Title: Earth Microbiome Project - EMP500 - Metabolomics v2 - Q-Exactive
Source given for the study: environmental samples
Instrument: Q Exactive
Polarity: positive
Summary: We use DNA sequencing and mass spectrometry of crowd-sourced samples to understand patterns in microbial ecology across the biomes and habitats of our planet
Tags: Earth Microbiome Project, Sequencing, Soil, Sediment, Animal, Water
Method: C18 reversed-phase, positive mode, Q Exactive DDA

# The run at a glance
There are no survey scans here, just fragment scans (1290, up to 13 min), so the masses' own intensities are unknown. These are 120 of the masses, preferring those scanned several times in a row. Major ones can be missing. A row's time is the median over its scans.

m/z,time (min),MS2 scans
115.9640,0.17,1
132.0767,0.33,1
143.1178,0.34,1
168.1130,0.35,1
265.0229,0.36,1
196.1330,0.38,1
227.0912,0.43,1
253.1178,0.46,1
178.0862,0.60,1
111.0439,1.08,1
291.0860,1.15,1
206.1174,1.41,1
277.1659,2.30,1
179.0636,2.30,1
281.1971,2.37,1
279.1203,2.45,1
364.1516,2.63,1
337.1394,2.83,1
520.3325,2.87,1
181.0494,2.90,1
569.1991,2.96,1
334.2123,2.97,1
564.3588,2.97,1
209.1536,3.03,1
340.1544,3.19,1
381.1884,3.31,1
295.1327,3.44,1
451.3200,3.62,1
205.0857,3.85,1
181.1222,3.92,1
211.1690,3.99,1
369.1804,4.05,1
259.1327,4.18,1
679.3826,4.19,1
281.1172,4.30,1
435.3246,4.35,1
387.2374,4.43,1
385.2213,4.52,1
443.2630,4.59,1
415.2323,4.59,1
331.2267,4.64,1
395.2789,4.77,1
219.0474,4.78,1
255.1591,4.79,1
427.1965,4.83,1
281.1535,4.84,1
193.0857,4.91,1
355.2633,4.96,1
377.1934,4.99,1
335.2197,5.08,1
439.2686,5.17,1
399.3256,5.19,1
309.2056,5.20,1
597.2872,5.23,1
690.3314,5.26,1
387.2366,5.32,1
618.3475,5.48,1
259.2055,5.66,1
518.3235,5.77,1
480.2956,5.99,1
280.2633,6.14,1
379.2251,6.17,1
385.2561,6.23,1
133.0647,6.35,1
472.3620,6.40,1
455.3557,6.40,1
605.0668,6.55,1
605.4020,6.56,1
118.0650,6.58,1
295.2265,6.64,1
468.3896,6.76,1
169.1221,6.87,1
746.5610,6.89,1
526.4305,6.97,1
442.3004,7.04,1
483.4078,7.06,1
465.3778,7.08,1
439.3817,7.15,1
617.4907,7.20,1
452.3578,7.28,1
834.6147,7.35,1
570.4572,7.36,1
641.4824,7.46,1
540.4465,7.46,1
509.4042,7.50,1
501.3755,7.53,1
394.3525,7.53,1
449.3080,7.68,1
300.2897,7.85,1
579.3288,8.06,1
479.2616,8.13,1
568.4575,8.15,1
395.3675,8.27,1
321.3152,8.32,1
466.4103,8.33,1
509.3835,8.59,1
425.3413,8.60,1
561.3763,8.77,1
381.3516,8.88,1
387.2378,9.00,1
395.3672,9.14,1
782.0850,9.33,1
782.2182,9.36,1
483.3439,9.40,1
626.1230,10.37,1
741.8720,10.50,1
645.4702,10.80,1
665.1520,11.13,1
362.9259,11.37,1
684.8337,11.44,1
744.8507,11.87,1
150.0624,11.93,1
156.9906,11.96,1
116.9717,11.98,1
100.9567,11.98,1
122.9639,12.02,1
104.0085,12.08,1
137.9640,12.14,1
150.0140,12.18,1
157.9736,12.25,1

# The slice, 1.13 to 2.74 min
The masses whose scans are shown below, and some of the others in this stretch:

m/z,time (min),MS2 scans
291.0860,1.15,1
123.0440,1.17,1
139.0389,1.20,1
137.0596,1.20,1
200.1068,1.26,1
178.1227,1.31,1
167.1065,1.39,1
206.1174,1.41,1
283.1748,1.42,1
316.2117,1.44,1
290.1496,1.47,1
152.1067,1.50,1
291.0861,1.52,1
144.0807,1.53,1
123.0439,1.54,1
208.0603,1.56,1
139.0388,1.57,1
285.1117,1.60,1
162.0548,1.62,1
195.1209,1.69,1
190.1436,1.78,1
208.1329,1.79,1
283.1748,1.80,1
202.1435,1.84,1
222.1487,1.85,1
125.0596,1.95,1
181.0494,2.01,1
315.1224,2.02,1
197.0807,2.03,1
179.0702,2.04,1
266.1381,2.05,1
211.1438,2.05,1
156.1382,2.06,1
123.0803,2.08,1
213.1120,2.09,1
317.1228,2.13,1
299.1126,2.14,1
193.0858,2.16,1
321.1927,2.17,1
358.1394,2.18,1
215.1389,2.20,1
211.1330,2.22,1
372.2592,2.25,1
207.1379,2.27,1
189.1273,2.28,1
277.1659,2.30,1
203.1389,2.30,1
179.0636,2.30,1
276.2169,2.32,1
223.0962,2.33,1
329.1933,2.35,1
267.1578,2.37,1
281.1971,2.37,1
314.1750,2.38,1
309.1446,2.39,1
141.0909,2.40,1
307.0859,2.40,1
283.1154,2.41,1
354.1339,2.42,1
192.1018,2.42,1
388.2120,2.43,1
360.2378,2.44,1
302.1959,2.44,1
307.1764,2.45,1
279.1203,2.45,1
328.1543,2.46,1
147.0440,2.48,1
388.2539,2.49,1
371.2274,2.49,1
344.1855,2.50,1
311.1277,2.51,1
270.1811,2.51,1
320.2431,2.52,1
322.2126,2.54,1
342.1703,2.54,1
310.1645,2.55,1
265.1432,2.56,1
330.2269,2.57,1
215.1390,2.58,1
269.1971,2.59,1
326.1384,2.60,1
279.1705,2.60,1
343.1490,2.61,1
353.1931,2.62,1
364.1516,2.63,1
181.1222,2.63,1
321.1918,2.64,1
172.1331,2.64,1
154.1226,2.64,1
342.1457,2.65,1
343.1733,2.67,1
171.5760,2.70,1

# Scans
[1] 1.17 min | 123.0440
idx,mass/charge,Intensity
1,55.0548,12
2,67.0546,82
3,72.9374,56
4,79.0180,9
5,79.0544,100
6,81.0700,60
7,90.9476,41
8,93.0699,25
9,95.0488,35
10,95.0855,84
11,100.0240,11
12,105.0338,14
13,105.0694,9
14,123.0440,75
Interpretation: Likely formula C7H6O2 ([M+H]+, ion C7H7O2+).

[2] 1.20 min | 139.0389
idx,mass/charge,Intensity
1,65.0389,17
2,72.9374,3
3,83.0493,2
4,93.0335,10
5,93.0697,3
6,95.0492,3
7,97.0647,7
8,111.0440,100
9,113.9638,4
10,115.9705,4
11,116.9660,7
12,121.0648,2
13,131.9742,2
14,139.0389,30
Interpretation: Likely formula C7H6O3 ([M+H]+, ion C7H7O3+). Confidence 0.85.
Structure candidates for C7H6O3 [M+H]+, most likely first: 38% 3,4-Dihydroxybenzaldehyde, O=Cc1ccc(O)c(O)c1 | 11% 2,5-Dihydroxybenzaldehyde, O=Cc1cc(O)ccc1O | 10% 2,3-Dihydroxybenzaldehyde, O=Cc1cccc(O)c1O | 4% 3,5-Dihydroxybenzaldehyde, O=Cc1cc(O)cc(O)c1 | 37% not listed
Assigned peaks: 65.0389 C5H5+ loss of C2H2O3 | 93.0335 C6H5O+ loss of CH2O2 | 111.0440 C6H7O2+ loss of CO | 139.0389 precursor

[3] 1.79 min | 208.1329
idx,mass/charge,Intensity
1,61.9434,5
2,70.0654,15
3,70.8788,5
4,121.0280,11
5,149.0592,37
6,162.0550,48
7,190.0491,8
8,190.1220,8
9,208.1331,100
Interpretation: The ion is C12H18NO2+. Confidence 0.98.
Assigned peaks: 70.0654 C4H8N+ | 121.0280 C7H5O2+ loss of C5H13N | 149.0592 C9H9O2+ loss of C3H9N | 190.1220 C12H16NO+ loss of H2O | 208.1331 precursor

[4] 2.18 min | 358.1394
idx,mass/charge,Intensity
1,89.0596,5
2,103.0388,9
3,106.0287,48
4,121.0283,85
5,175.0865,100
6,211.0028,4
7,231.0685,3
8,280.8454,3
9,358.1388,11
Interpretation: Likely formula C18H19N3O5 ([M+H]+, ion C18H20N3O5+). Confidence 0.98. Class: Carboxylic acids and derivatives.
Assigned peaks: 103.0388 C4H7O3+ | 106.0287 C6H4NO+ | 121.0283 C7H5O2+ | 175.0865 C10H11N2O+ | 358.1388 precursor

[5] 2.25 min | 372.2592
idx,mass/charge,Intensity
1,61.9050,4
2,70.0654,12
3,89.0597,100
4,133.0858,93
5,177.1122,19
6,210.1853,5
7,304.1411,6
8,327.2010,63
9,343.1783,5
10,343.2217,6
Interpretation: Likely formula C16H34O8 ([M+NH4]+, ion C16H38NO8+). Confidence 0.93. Class: Organooxygen compounds.
Structure candidates for C16H34O8 [M+NH4]+, most likely first: 20% CCOCCOCCOCCOCCOCCOCCOCCO | 80% not listed
Assigned peaks: 89.0597 C4H9O2+ | 133.0858 C6H13O3+ | 177.1122 C8H17O4+ | 210.1853 C13H24NO+ | 327.2010 C14H31O8+ loss of C2H7N

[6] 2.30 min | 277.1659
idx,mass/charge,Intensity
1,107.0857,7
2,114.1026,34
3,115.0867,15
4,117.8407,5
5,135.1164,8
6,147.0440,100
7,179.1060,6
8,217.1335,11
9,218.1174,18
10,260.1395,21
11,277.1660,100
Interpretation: Coumaroyl agmatine, NC(N)=NCCCCNC(=O)C=Cc1ccc(O)cc1 or a close isomer (C14H20N4O2, [M+H]+). Confidence 0.95. Class: Cinnamic acids and derivatives.
Structure candidates for C14H20N4O2 [M+H]+, most likely first: 41% Coumaroyl agmatine, NC(N)=NCCCCNC(=O)C=Cc1ccc(O)cc1 | 59% not listed
Assigned peaks: 107.0857 C8H11+ | 114.1026 C5H12N3+ | 115.0867 C5H11N2O+ | 135.1164 C10H15+ | 147.0440 C9H7O2+ | 179.1060 C11H15O2+ loss of C3H6N4 | 217.1335 C13H17N2O+ loss of CH4N2O | 218.1174 C13H16NO2+ loss of CH5N3 | 260.1395 C14H18N3O2+ loss of NH3 | 277.1660 precursor

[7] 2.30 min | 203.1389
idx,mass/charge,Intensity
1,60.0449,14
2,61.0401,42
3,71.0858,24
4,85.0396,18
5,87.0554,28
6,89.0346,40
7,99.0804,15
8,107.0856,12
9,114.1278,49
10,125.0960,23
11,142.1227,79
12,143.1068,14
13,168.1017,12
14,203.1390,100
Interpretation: The ion is C9H19N2O3+. Confidence 1.00.
Assigned peaks: 60.0449 C2H6NO+ | 71.0858 C5H11+ | 85.0396 C3H5N2O+ | 87.0554 C3H7N2O+ | 89.0346 C2H5N2O2+ | 99.0804 C6H11O+ | 107.0856 C8H11+ | 114.1278 C7H16N+ loss of C2H3NO3 | 125.0960 C8H13O+ loss of CH6N2O2 | 142.1227 C8H16NO+ loss of CH3NO2 | 143.1068 C8H15O2+ loss of CH4N2O | 168.1017 C9H14NO2+ loss of H2O + NH3 | 203.1390 precursor

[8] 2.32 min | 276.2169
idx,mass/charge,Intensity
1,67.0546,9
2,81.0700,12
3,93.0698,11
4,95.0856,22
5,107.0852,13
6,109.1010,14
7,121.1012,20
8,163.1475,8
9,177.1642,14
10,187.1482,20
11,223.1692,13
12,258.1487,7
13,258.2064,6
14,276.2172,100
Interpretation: Tentative composition C14H30NO4+. Confidence 0.75.
Assigned peaks: 67.0546 C5H7+ | 81.0700 C6H9+ | 93.0698 C7H9+ | 95.0856 C7H11+ | 107.0852 C8H11+ | 109.1010 C8H13+ | 121.1012 C9H13+ | 163.1475 C12H19+ | 177.1642 C13H21+ | 187.1482 C14H19+ | 223.1692 C14H23O2+ loss of 2 H2O + NH3 | 258.2064 C14H28NO3+ loss of H2O | 276.2172 precursor

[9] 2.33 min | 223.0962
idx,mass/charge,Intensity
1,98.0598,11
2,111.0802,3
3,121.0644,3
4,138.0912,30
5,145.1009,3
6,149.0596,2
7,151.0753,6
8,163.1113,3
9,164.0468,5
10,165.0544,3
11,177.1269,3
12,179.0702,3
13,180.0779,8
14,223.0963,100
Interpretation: Tentative composition C12H15O4+.

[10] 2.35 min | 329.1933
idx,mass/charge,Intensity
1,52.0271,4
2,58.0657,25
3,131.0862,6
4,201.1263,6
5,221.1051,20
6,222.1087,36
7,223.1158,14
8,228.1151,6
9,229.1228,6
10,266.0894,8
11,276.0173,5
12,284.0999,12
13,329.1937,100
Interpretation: The ion is C13H25N6O4+. This scan alone may not settle the call.

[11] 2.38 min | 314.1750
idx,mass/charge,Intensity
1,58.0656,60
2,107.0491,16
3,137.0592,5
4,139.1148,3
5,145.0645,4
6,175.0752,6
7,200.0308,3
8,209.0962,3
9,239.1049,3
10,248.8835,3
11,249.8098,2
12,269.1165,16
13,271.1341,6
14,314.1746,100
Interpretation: Putatively Lotusine (C19H24NO3, [M]+): COc1cc2c(cc1O)CC[N+](C)(C)C2Cc1ccc(O)cc1 Alternative with the same formula: Magnocurarine (COc1cc2c(cc1O)C(Cc1ccc(O)cc1)[N+](C)(C)CC2). Compound class: Organoheterocyclic compounds > Isoquinolines and derivatives.
Assigned peaks: 58.0656 C3H8N+ | 107.0491 C7H7O+ | 137.0592 C8H9O2+ | 145.0645 C10H9O+ | 175.0752 C11H11O2+ | 209.0962 C15H13O+ | 269.1165 C17H17O3+ loss of C2H7N | 314.1746 precursor

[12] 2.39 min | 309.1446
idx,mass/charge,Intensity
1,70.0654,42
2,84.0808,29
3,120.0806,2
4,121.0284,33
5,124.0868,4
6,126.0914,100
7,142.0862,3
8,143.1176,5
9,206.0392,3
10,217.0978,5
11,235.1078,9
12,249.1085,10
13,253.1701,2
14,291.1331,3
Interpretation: Likely formula C15H20N2O5 ([M+H]+, ion C15H21N2O5+). Confidence 0.73.
Assigned peaks: 70.0654 C4H8N+ | 84.0808 C5H10N+ | 121.0284 C7H5O2+ | 126.0914 C7H12NO+ | 143.1176 C7H15N2O+ | 217.0978 C12H13N2O2+ loss of C3H8O3 | 235.1078 C12H15N2O3+ loss of C3H6O2

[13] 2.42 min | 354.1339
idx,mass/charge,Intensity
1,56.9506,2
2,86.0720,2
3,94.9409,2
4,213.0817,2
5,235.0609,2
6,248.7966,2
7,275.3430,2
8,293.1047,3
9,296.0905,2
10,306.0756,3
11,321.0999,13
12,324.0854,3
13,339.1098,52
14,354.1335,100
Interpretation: The ion is C20H20NO5+. Confidence 1.00.
Assigned peaks: 306.0756 C18H12NO4+ | 321.0999 C19H15NO4+• | 339.1098 C19H17NO5+• | 354.1335 precursor

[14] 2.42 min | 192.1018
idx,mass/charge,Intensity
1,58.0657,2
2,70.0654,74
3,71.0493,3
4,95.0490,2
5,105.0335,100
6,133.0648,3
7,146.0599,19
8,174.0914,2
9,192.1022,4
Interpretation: The ion is C11H14NO2+. Confidence 0.99.
Assigned peaks: 70.0654 C4H8N+ | 105.0335 C7H5O+ loss of C4H9NO | 146.0599 C9H8NO+ loss of C2H6O | 192.1022 precursor

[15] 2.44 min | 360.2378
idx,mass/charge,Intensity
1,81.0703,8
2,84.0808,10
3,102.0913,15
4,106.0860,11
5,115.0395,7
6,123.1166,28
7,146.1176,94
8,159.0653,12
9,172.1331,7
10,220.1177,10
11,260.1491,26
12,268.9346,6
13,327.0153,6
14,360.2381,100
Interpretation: The ion is C18H34NO6+. Confidence 0.99.
Assigned peaks: 81.0703 C6H9+ | 84.0808 C5H10N+ | 102.0913 C5H12NO+ | 106.0860 C4H12NO2+ | 115.0395 C5H7O3+ | 123.1166 C9H15+ | 146.1176 C7H16NO2+ | 159.0653 C7H11O4+ | 172.1331 C9H18NO2+ | 220.1177 C9H18NO5+ | 260.1491 C12H22NO5+ | 360.2381 precursor

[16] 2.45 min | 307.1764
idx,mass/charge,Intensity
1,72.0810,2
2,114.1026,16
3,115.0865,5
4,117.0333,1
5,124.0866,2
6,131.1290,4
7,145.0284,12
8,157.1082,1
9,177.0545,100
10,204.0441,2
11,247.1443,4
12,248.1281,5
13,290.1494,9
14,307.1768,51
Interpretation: Level 2: Feruloyl agmatine | C15H22N4O3 | [M+H]+ | COc1cc(C=CC(=O)NCCCCN=C(N)N)ccc1O. Compound class: Phenylpropanoids and polyketides / Cinnamic acids and derivatives.
Assigned peaks: 72.0810 C4H10N+ | 114.1026 C5H12N3+ | 131.1290 C5H15N4+ | 145.0284 C9H5O2+ | 177.0545 C10H9O3+ feruloyl acylium | 307.1768 precursor

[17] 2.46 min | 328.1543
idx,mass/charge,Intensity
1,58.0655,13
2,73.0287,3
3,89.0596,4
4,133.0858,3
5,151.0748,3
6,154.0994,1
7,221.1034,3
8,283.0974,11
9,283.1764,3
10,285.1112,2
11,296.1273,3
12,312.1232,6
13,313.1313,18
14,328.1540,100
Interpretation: The ion is C19H22NO4+. Confidence 0.99.
Assigned peaks: 58.0655 C3H8N+ | 73.0287 C3H5O2+ | 151.0748 C9H11O2+ | 285.1112 C17H17O4+ loss of C2H5N | 296.1273 C18H18NO3+ loss of CH4O | 312.1232 C18H18NO4+ loss of CH4 | 313.1313 C18H19NO4+• | 328.1540 precursor

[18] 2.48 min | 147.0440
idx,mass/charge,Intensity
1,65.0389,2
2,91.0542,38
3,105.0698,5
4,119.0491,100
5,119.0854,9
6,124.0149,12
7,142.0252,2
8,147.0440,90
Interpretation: The ion is C9H7O2+. Confidence 1.00.
Assigned peaks: 91.0542 C7H7+ loss of C2O2 | 119.0491 C8H7O+ loss of CO | 147.0440 precursor

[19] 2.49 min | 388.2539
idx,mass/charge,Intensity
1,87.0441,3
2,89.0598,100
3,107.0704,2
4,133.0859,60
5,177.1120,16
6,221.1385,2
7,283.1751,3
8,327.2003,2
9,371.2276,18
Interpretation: Best structure, with high confidence: Octaethylene glycol, OCCOCCOCCOCCOCCOCCOCCOCCO (C16H34O9, [M+NH4]+). Confidence 0.91. Class: Organooxygen compounds.
Structure candidates for C16H34O9 [M+NH4]+, most likely first: 91% Octaethylene glycol, OCCOCCOCCOCCOCCOCCOCCOCCO | 9% not listed
Assigned peaks: 89.0598 C4H9O2+ | 133.0859 C6H13O3+ | 177.1120 C8H17O4+ | 371.2276 C16H35O9+ loss of NH3

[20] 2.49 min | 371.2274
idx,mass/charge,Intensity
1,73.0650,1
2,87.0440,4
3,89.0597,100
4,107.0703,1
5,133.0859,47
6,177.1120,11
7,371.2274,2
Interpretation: Appears at about the same time as scan 19, and the two masses fit one molecule, C16H34O9, as [M+NH4]+ there and [M+H]+ here. So this ion is probably C16H35O9+.
Assigned peaks: 87.0440 C4H7O2+ | 89.0597 C4H9O2+ | 133.0859 C6H13O3+ | 177.1120 C8H17O4+ | 371.2274 precursor

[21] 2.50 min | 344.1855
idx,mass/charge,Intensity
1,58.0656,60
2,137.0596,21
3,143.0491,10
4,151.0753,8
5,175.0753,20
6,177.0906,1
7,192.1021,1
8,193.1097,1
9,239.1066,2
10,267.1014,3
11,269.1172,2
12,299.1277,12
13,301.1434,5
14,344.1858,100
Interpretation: Tembetarine, COc1ccc(CC2c3cc(O)c(OC)cc3CC[N+]2(C)C)cc1O or a close isomer (C20H26NO4, [M]+). Confidence 0.92. Class: Isoquinolines and derivatives.
Structure candidates for C20H26NO4 [M]+, most likely first: 9% Tembetarine, COc1ccc(CC2c3cc(O)c(OC)cc3CC[N+]2(C)C)cc1O | 9% COc1cc(CC2c3cc(O)c(OC)cc3CC[N+]2(C)C)ccc1O | 3% COc1ccc(CC2c3cc(OC)c(O)cc3CC[N+]2(C)C)cc1O | 79% not listed
Assigned peaks: 58.0656 C3H8N+ | 137.0596 C8H9O2+ | 143.0491 C10H7O+ | 151.0753 C9H11O2+ | 175.0753 C11H11O2+ | 267.1014 C17H15O3+ | 299.1277 C18H19O4+ loss of C2H7N | 301.1434 C18H21O4+ loss of C2H5N | 344.1858 precursor

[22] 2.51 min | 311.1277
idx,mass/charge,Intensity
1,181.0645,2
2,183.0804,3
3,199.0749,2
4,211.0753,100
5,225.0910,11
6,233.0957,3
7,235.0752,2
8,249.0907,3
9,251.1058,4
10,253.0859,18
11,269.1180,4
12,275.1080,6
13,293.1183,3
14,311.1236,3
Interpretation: The ion is C19H19O4+. Confidence 1.00.
Assigned peaks: 211.0753 C14H11O2+ | 225.0910 C15H13O2+ loss of C4H6O2 | 251.1058 C17H15O2+ loss of C2H4O2 | 253.0859 C16H13O3+ loss of C3H6O

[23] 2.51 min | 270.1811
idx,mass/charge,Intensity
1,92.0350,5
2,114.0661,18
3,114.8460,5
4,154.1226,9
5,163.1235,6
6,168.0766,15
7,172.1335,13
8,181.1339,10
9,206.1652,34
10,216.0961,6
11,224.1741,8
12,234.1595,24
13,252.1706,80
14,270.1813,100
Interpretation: Likely formula C13H23N3O3 ([M+H]+, ion C13H24N3O3+). Confidence 0.95.
Assigned peaks: 92.0350 C2H6NO3+ | 114.0661 C4H8N3O+ | 154.1226 C9H16NO+ | 163.1235 C10H15N2+ | 168.0766 C7H10N3O2+ | 172.1335 C9H18NO2+ loss of C4H6N2O | 181.1339 C10H17N2O+ loss of C3H7NO2 | 206.1652 C12H20N3+ loss of CH2O2 + H2O | 234.1595 C13H20N3O+ loss of 2 H2O | 252.1706 C13H22N3O2+ loss of H2O | 270.1813 precursor

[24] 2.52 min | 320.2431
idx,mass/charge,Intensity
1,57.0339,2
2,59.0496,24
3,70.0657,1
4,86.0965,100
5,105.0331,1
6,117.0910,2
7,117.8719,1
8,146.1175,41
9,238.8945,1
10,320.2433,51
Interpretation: Tentative composition C16H34NO5+. Another ion of the same compound would help confirm this. Confidence 0.71.
Assigned peaks: 59.0496 C3H7O+ | 86.0965 C5H12N+ | 146.1175 C7H16NO2+ | 320.2433 precursor

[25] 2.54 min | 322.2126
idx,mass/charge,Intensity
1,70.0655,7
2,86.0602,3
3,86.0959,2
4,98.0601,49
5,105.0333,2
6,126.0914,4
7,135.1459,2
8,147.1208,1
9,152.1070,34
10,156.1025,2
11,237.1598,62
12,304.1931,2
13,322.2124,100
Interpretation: Likely formula C17H27N3O3 ([M+H]+, ion C17H28N3O3+). Confidence 0.72.
Assigned peaks: 70.0655 C4H8N+ | 86.0602 C4H8NO+ | 98.0601 C5H8NO+ | 126.0914 C7H12NO+ | 152.1070 C9H14NO+ | 237.1598 C13H21N2O2+ loss of C4H7NO | 322.2124 precursor

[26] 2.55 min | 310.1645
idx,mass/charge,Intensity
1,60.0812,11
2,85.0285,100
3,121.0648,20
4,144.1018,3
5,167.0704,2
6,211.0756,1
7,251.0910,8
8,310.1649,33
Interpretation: The ion is C16H24NO5+. Confidence 0.94.
Assigned peaks: 60.0812 C3H10N+ | 85.0285 C4H5O2+ | 121.0648 C8H9O+ | 251.0910 C13H15O5+ loss of C3H9N | 310.1649 precursor

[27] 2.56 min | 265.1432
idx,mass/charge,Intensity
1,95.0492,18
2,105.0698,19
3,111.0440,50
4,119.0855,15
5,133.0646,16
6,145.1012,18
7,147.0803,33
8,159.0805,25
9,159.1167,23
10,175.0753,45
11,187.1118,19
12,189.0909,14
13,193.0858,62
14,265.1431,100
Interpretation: The ion is C15H21O4+. Confidence 1.00.
Assigned peaks: 95.0492 C6H7O+ | 105.0698 C8H9+ | 111.0440 C6H7O2+ | 119.0855 C9H11+ | 133.0646 C9H9O+ | 145.1012 C11H13+ | 147.0803 C10H11O+ | 159.0805 C11H11O+ | 159.1167 C12H15+ | 175.0753 C11H11O2+ loss of C4H10O2 | 187.1118 C13H15O+ loss of C2H6O3 | 189.0909 C12H13O2+ loss of C3H8O2 | 193.0858 C11H13O3+ loss of C4H8O | 265.1431 precursor

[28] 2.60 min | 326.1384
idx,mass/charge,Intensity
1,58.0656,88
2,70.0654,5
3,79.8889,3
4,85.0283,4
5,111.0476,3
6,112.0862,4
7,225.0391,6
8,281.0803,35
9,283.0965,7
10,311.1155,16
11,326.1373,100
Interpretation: Tentative composition C19H20NO4+. Confidence 0.90.
Assigned peaks: 58.0656 C3H8N+ | 70.0654 C4H8N+ | 85.0283 C4H5O2+ | 281.0803 C17H13O4+ loss of C2H7N | 283.0965 C17H15O4+ loss of C2H5N | 311.1155 C18H17NO4+• | 326.1373 precursor

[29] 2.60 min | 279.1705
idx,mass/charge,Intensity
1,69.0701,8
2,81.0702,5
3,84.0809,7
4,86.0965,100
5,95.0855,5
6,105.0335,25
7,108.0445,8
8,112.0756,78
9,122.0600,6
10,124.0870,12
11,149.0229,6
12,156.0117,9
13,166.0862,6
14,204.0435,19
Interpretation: The ion is C15H23N2O3+. Confidence 0.92.
Assigned peaks: 69.0701 C5H9+ | 81.0702 C6H9+ | 84.0809 C5H10N+ | 86.0965 C5H12N+ | 95.0855 C7H11+ | 105.0335 C7H5O+ | 108.0445 C6H6NO+ | 112.0756 C6H10NO+ | 122.0600 C7H8NO+ | 149.0229 C8H5O3+ | 166.0862 C9H12NO2+

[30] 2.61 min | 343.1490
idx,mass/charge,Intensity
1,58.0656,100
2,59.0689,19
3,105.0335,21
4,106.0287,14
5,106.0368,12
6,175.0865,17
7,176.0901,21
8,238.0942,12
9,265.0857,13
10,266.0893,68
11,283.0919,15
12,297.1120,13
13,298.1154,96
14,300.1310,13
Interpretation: Tentative composition C18H20N3O4+. The selected precursor is its M+1 isotope peak.

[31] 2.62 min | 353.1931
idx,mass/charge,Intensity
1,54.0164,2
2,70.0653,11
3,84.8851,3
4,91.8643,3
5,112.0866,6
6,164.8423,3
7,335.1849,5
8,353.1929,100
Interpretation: By mass alone: 112.0866 C5H10N3+, 70.0653 C4H8N+.

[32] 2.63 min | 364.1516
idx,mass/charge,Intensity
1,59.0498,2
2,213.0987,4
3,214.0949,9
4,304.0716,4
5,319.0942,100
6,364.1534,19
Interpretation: Tentative composition C20H23NNaO4+. Confidence 0.68.
Assigned peaks: 319.0942 C18H16NaO4+ loss of C2H7N | 364.1534 precursor

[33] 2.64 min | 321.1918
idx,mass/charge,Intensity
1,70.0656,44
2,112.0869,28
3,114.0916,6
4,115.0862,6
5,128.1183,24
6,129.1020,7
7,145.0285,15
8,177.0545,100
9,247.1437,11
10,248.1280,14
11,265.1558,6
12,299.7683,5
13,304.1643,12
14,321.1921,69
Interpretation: Likely formula C16H24N4O3 ([M+H]+, ion C16H25N4O3+). Confidence 0.90. Class: Cinnamic acids and derivatives.
Structure candidates for C16H24N4O3 [M+H]+, most likely first: 20% CN=C(N)NCCCCNC(=O)C=Cc1ccc(O)c(OC)c1 (in silico) | 80% not listed
Assigned peaks: 70.0656 C4H8N+ | 112.0869 C5H10N3+ | 115.0862 C5H11N2O+ | 128.1183 C6H14N3+ | 129.1020 C6H13N2O+ | 145.0285 C9H5O2+ | 177.0545 C10H9O3+ | 247.1437 C14H19N2O2+ loss of C2H6N2O | 248.1280 C14H18NO3+ loss of C2H7N3 | 321.1921 precursor

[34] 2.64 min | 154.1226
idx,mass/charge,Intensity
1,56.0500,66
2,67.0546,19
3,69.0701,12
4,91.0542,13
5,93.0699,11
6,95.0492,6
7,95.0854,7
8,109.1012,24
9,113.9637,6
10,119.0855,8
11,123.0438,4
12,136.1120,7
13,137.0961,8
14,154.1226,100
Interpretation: The ion is C9H16NO+. Confidence 1.00.
Structure candidates for C9H17NO2 [M+H-H2O]+, most likely first: 9% gabapentin, NCC1(CC(=O)O)CCCCC1 | 4% 9-iminononanoic acid, N=CCCCCCCCC(=O)O | 87% not listed
Assigned peaks: 56.0500 C3H6N+ loss of C6H10O | 67.0546 C5H7+ loss of C4H9NO | 69.0701 C5H9+ loss of C4H7NO | 91.0542 C7H7+ | 93.0699 C7H9+ loss of C2H7NO | 95.0492 C6H7O+ loss of C3H9N | 95.0854 C7H11+ loss of C2H5NO | 109.1012 C8H13+ loss of CH3NO | 119.0855 C9H11+ loss of H2O + NH3 | 136.1120 C9H14N+ loss of H2O | 137.0961 C9H13O+ loss of NH3 | 154.1226 precursor

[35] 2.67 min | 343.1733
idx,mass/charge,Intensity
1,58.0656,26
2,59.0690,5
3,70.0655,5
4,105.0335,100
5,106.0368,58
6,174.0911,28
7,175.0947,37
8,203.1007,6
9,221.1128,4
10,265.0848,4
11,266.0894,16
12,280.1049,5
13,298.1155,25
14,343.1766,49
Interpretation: Appears at about the same time as scan 33, and the two masses fit one molecule, C16H24N4O3, as [M+H]+ there and [M+Na]+ here. From this scan alone: Tentative composition C20H24NO4+. The selected precursor is its M+1 isotope peak. Confidence 0.64.

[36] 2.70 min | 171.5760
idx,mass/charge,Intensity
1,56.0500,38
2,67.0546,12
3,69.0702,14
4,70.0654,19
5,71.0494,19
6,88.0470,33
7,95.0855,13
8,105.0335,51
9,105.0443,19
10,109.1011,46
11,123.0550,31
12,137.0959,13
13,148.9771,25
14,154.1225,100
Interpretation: No annotation.

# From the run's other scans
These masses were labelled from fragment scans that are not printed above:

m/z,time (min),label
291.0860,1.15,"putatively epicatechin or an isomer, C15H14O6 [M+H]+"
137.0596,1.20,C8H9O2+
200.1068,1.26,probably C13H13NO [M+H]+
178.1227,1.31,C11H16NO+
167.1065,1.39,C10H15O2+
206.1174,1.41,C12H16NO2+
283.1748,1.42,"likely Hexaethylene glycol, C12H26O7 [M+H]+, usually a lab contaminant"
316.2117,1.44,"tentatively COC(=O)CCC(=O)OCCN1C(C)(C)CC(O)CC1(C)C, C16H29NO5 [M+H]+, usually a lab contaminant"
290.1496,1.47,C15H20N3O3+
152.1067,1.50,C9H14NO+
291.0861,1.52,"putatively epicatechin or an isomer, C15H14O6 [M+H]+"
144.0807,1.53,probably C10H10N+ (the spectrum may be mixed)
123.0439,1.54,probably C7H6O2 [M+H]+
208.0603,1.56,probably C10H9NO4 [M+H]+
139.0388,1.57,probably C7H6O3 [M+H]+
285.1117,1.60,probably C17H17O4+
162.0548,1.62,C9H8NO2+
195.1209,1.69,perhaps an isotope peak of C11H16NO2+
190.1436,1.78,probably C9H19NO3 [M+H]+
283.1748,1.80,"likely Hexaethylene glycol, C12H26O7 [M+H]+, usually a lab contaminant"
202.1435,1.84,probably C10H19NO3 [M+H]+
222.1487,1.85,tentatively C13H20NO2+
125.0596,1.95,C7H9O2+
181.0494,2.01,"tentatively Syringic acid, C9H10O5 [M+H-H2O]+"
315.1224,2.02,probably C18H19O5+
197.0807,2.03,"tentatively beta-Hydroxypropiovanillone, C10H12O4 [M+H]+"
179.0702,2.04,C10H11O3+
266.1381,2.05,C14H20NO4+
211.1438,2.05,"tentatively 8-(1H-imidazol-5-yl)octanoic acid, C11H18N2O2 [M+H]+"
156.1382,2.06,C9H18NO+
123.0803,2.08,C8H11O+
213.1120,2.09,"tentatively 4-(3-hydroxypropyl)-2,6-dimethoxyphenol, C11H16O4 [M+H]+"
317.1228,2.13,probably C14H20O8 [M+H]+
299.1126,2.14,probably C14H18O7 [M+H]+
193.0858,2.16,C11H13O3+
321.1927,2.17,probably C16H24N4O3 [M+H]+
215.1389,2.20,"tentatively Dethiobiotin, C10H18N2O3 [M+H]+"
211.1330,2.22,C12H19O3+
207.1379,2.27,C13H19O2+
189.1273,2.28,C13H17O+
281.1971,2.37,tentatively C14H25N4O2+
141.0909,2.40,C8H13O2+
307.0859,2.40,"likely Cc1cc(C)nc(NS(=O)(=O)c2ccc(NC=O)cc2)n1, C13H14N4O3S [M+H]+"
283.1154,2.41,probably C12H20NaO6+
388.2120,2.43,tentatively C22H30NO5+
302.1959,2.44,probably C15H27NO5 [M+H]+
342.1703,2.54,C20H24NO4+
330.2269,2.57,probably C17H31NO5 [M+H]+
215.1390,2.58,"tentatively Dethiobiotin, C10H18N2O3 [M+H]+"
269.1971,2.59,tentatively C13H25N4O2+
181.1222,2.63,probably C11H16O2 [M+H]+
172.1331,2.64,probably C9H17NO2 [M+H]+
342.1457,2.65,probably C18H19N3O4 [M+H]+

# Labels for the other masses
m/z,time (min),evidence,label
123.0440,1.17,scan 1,probably C7H6O2 [M+H]+
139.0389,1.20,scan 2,probably C7H6O3 [M+H]+
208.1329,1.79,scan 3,C12H18NO2+
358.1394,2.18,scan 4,probably C18H19N3O5 [M+H]+
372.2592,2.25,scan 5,probably C16H34O8 [M+NH4]+
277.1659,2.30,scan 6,"Coumaroyl agmatine or an isomer, C14H20N4O2 [M+H]+"
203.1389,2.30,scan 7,C9H19N2O3+
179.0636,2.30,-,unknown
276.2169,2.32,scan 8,tentatively C14H30NO4+
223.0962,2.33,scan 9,tentatively C12H15O4+
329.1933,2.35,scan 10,probably C13H25N6O4+
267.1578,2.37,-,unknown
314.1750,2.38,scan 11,"putatively Lotusine or an isomer, C19H24NO3 [M]+"
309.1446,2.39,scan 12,probably C15H20N2O5 [M+H]+
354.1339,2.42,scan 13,C20H20NO5+
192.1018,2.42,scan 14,C11H14NO2+
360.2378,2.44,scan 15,C18H34NO6+
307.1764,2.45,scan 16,"putatively Feruloyl agmatine, C15H22N4O3 [M+H]+"
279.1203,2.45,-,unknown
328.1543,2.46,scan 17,C19H22NO4+
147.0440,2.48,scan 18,C9H7O2+
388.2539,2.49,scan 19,"Octaethylene glycol, C16H34O9 [M+NH4]+, usually a lab contaminant"
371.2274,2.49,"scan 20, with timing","probably [M+H]+ of the molecule that gives 388.2539 (Octaethylene glycol), usually a lab contaminant"
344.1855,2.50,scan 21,"Tembetarine or an isomer, C20H26NO4 [M]+"
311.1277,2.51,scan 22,C19H19O4+
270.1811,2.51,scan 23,probably C13H23N3O3 [M+H]+
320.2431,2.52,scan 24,tentatively C16H34NO5+
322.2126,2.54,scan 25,probably C17H27N3O3 [M+H]+
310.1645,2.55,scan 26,C16H24NO5+
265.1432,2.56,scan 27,C15H21O4+
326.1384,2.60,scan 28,tentatively C19H20NO4+
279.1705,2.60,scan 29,C15H23N2O3+
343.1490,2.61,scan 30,perhaps an isotope peak of C18H20N3O4+
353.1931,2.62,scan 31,unknown
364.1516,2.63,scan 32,tentatively C20H23NNaO4+
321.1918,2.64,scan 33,probably C16H24N4O3 [M+H]+
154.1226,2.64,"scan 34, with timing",probably [M+H-H2O]+ of the molecule that gives 172.1331 (C9H17NO2)
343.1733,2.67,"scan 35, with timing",probably [M+Na]+ of the molecule that gives 321.1918 (C16H24N4O3)
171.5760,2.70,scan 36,unknown

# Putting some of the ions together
- At 2.49 min, 2 masses probably come from one molecule, Octaethylene glycol (C16H34O9), usually a lab contaminant: 388.2539 [M+NH4]+ and 371.2274 [M+H]+.
- At 2.64 min, 2 masses probably come from one molecule, C16H24N4O3: 321.1918 [M+H]+ and 343.1733 [M+Na]+.
- At 2.64 min, 2 masses probably come from one molecule, C9H17NO2: 172.1331 [M+H]+ and 154.1226 [M+H-H2O]+.